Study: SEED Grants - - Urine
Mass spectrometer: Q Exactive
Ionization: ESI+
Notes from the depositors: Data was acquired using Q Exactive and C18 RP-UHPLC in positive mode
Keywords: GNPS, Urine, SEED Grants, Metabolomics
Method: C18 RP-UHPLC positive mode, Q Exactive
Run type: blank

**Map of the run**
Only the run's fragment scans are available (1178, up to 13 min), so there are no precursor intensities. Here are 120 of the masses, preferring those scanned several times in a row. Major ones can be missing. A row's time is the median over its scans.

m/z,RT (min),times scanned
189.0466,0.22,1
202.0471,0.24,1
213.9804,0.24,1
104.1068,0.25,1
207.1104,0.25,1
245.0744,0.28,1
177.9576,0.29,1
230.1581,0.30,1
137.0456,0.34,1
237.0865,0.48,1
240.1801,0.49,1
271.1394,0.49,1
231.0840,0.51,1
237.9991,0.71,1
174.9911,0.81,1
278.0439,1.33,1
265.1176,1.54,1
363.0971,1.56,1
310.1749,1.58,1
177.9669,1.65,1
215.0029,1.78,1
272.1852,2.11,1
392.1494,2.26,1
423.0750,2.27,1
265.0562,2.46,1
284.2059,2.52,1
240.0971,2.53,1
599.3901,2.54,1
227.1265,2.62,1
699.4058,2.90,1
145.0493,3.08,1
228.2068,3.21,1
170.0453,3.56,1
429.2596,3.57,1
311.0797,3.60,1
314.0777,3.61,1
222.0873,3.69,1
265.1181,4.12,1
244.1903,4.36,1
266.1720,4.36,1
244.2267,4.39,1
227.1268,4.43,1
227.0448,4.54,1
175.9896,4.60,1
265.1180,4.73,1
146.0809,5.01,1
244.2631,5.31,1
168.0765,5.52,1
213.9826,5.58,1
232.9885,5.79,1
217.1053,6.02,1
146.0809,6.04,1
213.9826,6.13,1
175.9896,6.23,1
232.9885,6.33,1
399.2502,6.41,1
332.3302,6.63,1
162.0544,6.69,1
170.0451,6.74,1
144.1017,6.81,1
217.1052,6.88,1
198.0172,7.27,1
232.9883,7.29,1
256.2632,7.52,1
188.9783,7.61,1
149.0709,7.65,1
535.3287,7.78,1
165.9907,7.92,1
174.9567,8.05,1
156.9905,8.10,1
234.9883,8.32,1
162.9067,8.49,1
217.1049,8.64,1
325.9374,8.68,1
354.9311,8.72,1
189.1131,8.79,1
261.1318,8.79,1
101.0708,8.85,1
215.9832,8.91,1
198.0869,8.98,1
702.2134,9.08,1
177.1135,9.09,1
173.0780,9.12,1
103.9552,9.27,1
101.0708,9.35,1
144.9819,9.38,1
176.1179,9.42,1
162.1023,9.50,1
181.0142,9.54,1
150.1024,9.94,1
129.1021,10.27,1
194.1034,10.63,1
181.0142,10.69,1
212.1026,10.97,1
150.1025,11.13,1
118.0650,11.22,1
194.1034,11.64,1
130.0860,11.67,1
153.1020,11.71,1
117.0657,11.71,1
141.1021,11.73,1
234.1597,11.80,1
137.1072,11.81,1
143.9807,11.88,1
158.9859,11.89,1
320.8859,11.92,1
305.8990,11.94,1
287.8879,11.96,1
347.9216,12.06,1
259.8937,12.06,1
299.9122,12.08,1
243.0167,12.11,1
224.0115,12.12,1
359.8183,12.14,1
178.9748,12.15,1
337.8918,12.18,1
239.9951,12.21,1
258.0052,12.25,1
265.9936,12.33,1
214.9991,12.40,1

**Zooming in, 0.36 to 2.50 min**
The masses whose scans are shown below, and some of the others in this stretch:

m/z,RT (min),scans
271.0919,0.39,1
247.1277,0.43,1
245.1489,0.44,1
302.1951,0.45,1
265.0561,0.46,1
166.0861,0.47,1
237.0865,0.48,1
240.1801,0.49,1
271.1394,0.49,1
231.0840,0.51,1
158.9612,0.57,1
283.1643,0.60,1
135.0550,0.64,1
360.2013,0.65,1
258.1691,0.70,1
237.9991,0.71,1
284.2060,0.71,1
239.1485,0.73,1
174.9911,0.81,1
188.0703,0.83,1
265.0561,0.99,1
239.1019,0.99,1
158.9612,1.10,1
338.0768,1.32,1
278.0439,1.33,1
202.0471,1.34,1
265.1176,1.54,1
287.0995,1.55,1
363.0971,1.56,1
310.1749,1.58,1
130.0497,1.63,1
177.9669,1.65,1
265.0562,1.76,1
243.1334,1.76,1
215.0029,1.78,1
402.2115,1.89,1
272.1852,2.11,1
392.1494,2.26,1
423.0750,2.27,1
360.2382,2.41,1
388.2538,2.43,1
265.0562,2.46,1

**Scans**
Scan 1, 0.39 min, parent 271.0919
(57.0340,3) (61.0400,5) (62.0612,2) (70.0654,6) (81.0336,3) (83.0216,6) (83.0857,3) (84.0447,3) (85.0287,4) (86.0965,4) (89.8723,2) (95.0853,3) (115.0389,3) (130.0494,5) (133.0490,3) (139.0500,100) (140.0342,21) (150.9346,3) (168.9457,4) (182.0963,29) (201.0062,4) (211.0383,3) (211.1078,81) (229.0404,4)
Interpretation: C11H15N2O6+; most likely C11H14N2O6 as [M+H]+. No structure assigned. A better scan would help confirm this.
Peak assignments:
70.0654 C4H8N+
130.0494 C5H8NO3+
139.0500 C6H7N2O2+
140.0342 C6H6NO3+
Candidates for C11H14N2O6 [M+H]+, with the chance of each:
13% 1 Beta-ribofuranosylpyridin-4-one 3-carboxamide, NC(=O)c1cn(C2OC(CO)C(O)C2O)ccc1=O
5% NC(=O)c1cccn(C2OC(CO)C(O)C2O)c1=O
82% not listed

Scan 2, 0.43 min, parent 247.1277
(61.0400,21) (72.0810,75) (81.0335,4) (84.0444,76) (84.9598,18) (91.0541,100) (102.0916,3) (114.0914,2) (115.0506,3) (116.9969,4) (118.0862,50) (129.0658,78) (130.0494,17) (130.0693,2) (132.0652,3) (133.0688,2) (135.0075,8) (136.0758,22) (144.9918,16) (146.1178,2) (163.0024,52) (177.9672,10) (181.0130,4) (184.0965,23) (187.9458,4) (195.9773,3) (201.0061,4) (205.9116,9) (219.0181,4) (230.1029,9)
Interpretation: C10H19N2O5+; most likely C10H18N2O5 as [M+H]+. No structure assigned.
Peak assignments:
72.0810 C4H10N+
84.0444 C4H6NO+
91.0541 C7H7+
118.0862 C5H12NO2+
129.0658 C5H9N2O2+
130.0494 C5H8NO3+
136.0758 C8H10NO+
184.0965 C9H14NO3+
230.1029 C10H16NO5+
Candidates for C10H18N2O5 [M+H]+, with the chance of each:
25% gamma-glutamylvaline, CC(C)C(NC(=O)CCC(N)C(=O)O)C(=O)O
6% 2-amino-5-[[(1S)-1-carboxybutyl]amino]-5-oxopentanoic acid, CCCC(NC(=O)CCC(N)C(=O)O)C(=O)O
69% not listed

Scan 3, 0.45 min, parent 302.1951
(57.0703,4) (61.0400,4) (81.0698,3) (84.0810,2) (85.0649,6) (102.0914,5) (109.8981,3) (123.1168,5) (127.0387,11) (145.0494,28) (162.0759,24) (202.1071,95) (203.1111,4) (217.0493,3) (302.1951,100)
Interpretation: Likely CC1(C)CC(O)CC(C)(C)N1CCOC(=O)CCC(=O)O (C15H27NO5, [M+H]+).
Peak assignments:
57.0703 C4H9+
85.0649 C5H9O+
102.0914 C5H12NO+
123.1168 C9H15+
127.0387 C6H7O3+
145.0494 C6H9O4+ (*CCOC(=O)CCC(=O)O)
162.0759 C6H12NO4+
202.1071 C9H16NO4+
302.1951 precursor
Candidates for C15H27NO5 [M+H]+, with the chance of each:
73% CC1(C)CC(O)CC(C)(C)N1CCOC(=O)CCC(=O)O
27% not listed

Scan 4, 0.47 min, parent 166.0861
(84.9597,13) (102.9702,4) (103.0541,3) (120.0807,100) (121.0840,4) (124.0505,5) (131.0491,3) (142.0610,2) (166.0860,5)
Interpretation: Composition C9H12NO2+; not identified further.
Peak assignments:
120.0807 C8H10N+
166.0860 precursor

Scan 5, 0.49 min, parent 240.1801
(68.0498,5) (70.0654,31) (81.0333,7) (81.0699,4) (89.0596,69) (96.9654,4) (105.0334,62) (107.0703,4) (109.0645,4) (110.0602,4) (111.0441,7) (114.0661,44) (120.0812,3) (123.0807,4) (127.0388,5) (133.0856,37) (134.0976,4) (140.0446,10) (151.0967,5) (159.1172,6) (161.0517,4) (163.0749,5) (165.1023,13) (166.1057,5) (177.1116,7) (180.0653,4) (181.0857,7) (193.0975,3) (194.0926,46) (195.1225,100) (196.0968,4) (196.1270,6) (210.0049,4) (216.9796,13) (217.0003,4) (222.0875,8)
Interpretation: Composition C10H26NO5+; not identified further. A better scan would help confirm this.

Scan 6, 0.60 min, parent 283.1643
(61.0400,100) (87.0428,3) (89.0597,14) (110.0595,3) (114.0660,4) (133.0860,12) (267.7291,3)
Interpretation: Fragments with one fitting formula: 133.0860 C6H13O3+, 89.0597 C4H9O2+. Tentative formulas, best first: C14H23N2O4+, score 0.58. If right, neutral C14H22N2O4, [M+H]+.

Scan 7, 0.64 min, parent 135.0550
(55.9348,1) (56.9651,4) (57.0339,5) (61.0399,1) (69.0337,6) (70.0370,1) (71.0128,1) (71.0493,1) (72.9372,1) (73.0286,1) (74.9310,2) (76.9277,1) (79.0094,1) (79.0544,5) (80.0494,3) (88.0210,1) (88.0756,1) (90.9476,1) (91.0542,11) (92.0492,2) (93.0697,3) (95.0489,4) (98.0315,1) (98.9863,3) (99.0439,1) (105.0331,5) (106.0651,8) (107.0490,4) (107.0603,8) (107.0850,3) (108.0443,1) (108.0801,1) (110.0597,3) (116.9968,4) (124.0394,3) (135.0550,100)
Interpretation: Composition C7H7N2O+; not identified further.

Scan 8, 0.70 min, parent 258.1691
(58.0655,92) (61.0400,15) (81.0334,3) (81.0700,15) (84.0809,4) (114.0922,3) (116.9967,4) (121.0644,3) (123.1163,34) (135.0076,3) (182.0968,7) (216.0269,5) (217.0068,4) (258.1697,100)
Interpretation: C13H24NO4+; most likely C13H23NO4 as [M+H]+. No structure assigned.
Peak assignments:
58.0655 C3H8N+
81.0700 C6H9+
84.0809 C5H10N+
123.1163 C9H15+
258.1697 precursor
Candidates for C13H23NO4 [M+H]+, with the chance of each:
39% 4-oxo-4-(2,2,6,6-tetramethylpiperidin-4-yl)oxybutanoic acid, CC1(C)CC(OC(=O)CCC(=O)O)CC(C)(C)N1
7% COC(=O)CC(=O)OC1CC(C)(C)NC(C)(C)C1
54% not listed

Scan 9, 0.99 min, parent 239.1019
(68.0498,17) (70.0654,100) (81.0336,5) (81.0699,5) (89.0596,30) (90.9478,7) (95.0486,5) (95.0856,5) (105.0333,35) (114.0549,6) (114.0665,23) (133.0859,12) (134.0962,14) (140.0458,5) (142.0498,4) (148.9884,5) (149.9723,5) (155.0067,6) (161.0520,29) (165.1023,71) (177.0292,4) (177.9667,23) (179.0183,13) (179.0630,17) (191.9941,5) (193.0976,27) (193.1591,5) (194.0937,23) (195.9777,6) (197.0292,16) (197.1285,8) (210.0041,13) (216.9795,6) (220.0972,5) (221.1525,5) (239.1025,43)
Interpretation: C11H15N2O4+; most likely C11H14N2O4 as [M+H]+. No structure assigned.
Peak assignments:
68.0498 C4H6N+
70.0654 C4H8N+
81.0336 C5H5O+
81.0699 C6H9+
89.0596 C4H9O2+
95.0486 C6H7O+
95.0856 C7H11+
105.0333 C7H5O+
114.0549 C5H8NO2+
134.0962 C9H12N+
142.0498 C6H8NO3+
165.1023 C9H13N2O+
177.0292 C8H5N2O3+
193.0976 C10H13N2O2+
239.1025 precursor
Candidates for C11H14N2O4 [M+H]+, with the chance of each:
5% O=C(O)C1CCC2C(=O)N3CCCC3C(=O)N12 (in silico)
5% O=C1OC2(OC(=O)C3CCCN32)N2CCCC12
90% not listed

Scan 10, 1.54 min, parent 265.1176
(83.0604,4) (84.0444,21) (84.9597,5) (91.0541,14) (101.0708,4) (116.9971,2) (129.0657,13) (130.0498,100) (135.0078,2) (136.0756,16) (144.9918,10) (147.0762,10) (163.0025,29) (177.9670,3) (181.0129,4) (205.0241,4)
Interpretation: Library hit: Phenylacetylglutamine; C13H16N2O4; [M+H]+; NC(=O)CCC(NC(=O)Cc1ccccc1)C(=O)O.
Peak assignments:
83.0604 C4H7N2+
84.0444 C4H6NO+
91.0541 C7H7+ benzyl/tropylium
101.0708 C4H9N2O+
129.0657 C5H9N2O2+
130.0498 C5H8NO3+ (*C(CCC(N)=O)C(=O)O)
136.0756 C8H10NO+ (*NC(=O)Cc1ccccc1)
147.0762 C5H11N2O3+ (*NC(CCC(N)=O)C(=O)O)

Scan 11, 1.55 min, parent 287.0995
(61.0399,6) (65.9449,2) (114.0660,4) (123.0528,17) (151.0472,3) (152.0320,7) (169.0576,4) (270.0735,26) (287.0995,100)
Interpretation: Appears at about the same time as scan 10, and the two masses fit one molecule, C13H16N2O4, as [M+H]+ there and [M+Na]+ here. [M+Na]+ of Phenylacetylglutamine (C13H16N2O4); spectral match. NC(=O)CCC(NC(=O)Cc1ccccc1)C(=O)O.
Peak assignments:
123.0528 C4H8N2NaO+
151.0472 C5H8N2NaO2+
152.0320 C5H7NNaO3+
169.0576 C5H10N2NaO3+
270.0735 C13H13NNaO4+
287.0995 precursor

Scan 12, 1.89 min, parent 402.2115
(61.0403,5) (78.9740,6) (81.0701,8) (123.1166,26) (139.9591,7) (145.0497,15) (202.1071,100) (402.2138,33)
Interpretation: C19H32NO8+; most likely C19H31NO8 as [M+H]+. No structure assigned.
Peak assignments:
81.0701 C6H9+
123.1166 C9H15+
145.0497 C6H9O4+
202.1071 C9H16NO4+
402.2138 precursor
Candidates for C19H31NO8 [M+H]+, with the chance of each:
22% CC1(C)CC(OC(=O)CCC(=O)O)CC(C)(C)N1CCOC(=O)CCC(=O)O (in silico)
78% not listed

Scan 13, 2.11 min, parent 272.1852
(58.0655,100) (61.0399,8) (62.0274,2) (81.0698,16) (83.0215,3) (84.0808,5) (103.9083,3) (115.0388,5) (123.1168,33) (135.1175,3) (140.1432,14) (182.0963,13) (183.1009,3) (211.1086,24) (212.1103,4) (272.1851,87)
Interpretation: C14H26NO4+; most likely C14H25NO4 as [M+H]+. No structure assigned.
Peak assignments:
58.0655 C3H8N+
81.0698 C6H9+
84.0808 C5H10N+
115.0388 C5H7O3+
123.1168 C9H15+
140.1432 C9H18N+
272.1851 precursor
Candidates for C14H25NO4 [M+H]+, with the chance of each:
25% COC(=O)CCC(=O)OC1CC(C)(C)NC(C)(C)C1
23% CC1(C)CC(OC(=O)CCCC(=O)O)CC(C)(C)N1
4% CC(CC(=O)OC1CC(C)(C)NC(C)(C)C1)C(=O)O
48% not listed

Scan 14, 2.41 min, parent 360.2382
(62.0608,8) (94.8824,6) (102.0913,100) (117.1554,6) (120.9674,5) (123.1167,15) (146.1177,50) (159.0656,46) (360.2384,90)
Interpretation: C18H34NO6+; most likely C18H33NO6 as [M+H]+. No structure assigned.
Peak assignments:
62.0608 C2H8NO+
102.0913 C5H12NO+
123.1167 C9H15+
146.1177 C7H16NO2+
159.0656 C7H11O4+
360.2384 precursor
Candidates for C18H33NO6 [M+H]+, with the chance of each:
4% COC(=O)CCC(=O)OC1CC(C)(C)N(OCC(C)(C)O)C(C)(C)C1
3% CC(C)(O)CON1C(C)(C)CC(OC(=O)CCCC(=O)O)CC1(C)C
3% CC1(C)CC(O)CC(C)(C)N1CCOCCOC(=O)CCCC(=O)O (in silico)
90% not listed

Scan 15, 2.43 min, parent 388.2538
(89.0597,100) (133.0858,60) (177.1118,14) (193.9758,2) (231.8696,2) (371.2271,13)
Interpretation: Octaethylene glycol, OCCOCCOCCOCCOCCOCCOCCOCCO; C16H34O9, [M+NH4]+. No standard was run.
Peak assignments:
89.0597 C4H9O2+ (*CCOCCO)
133.0858 C6H13O3+ (*CCOCCOCCO)
177.1118 C8H17O4+ (*CCOCCOCCOCCO)
371.2271 C16H35O9+
Candidates for C16H34O9 [M+NH4]+, with the chance of each:
91% Octaethylene glycol, OCCOCCOCCOCCOCCOCCOCCOCCO
9% not listed

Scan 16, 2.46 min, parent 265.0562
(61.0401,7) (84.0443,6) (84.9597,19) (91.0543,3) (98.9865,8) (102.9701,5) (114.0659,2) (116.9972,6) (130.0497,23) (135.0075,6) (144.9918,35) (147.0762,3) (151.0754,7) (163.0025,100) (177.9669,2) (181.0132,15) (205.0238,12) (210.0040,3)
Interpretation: Fragments with one fitting formula: 130.0497 C5H8NO3+, 84.0443 C4H6NO+.

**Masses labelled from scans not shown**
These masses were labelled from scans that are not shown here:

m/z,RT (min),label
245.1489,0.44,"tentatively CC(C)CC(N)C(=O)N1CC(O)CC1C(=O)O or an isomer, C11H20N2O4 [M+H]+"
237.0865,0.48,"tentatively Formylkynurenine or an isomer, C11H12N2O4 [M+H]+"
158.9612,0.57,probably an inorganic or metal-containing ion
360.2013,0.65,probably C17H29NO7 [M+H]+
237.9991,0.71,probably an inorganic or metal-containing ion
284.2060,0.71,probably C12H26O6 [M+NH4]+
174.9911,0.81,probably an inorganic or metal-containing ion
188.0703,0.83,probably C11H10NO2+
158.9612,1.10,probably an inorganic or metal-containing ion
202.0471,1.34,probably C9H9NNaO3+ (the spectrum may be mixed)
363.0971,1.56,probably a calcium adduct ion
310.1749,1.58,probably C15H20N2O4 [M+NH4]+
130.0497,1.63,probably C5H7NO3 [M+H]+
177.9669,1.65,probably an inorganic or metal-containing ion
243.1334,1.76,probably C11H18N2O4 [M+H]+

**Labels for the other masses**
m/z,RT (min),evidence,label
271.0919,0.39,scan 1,probably C11H14N2O6 [M+H]+
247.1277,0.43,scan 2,probably C10H18N2O5 [M+H]+
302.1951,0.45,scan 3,"likely CC1(C)CC(O)CC(C)(C)N1CCOC(=O)CCC(=O)O, C15H27NO5 [M+H]+, usually a lab contaminant"
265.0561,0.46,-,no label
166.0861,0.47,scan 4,C9H12NO2+
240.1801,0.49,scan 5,probably C10H26NO5+
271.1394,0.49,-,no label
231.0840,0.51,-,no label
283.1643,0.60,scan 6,no label
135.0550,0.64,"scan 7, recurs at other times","probably C7H7N2O+ (perhaps background, or a peak's tail)"
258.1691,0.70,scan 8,probably C13H23NO4 [M+H]+
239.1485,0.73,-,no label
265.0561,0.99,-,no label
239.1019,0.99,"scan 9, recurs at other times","probably C11H14N2O4 [M+H]+ (perhaps background, or a peak's tail)"
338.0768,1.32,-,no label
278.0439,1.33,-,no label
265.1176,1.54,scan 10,"putatively Phenylacetylglutamine, C13H16N2O4 [M+H]+"
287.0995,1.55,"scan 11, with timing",probably [M+Na]+ of the molecule that gives 265.1176 (putatively Phenylacetylglutamine)
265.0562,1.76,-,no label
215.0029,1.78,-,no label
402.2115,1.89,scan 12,probably C19H31NO8 [M+H]+
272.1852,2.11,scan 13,probably C14H25NO4 [M+H]+
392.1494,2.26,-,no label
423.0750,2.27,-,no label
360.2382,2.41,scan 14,probably C18H33NO6 [M+H]+
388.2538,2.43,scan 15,"Octaethylene glycol, C16H34O9 [M+NH4]+, usually a lab contaminant"
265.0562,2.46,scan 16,no label

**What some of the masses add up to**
- At 1.54 min, 2 masses probably come from one molecule, putatively Phenylacetylglutamine (C13H16N2O4): 265.1176 [M+H]+ and 287.0995 [M+Na]+.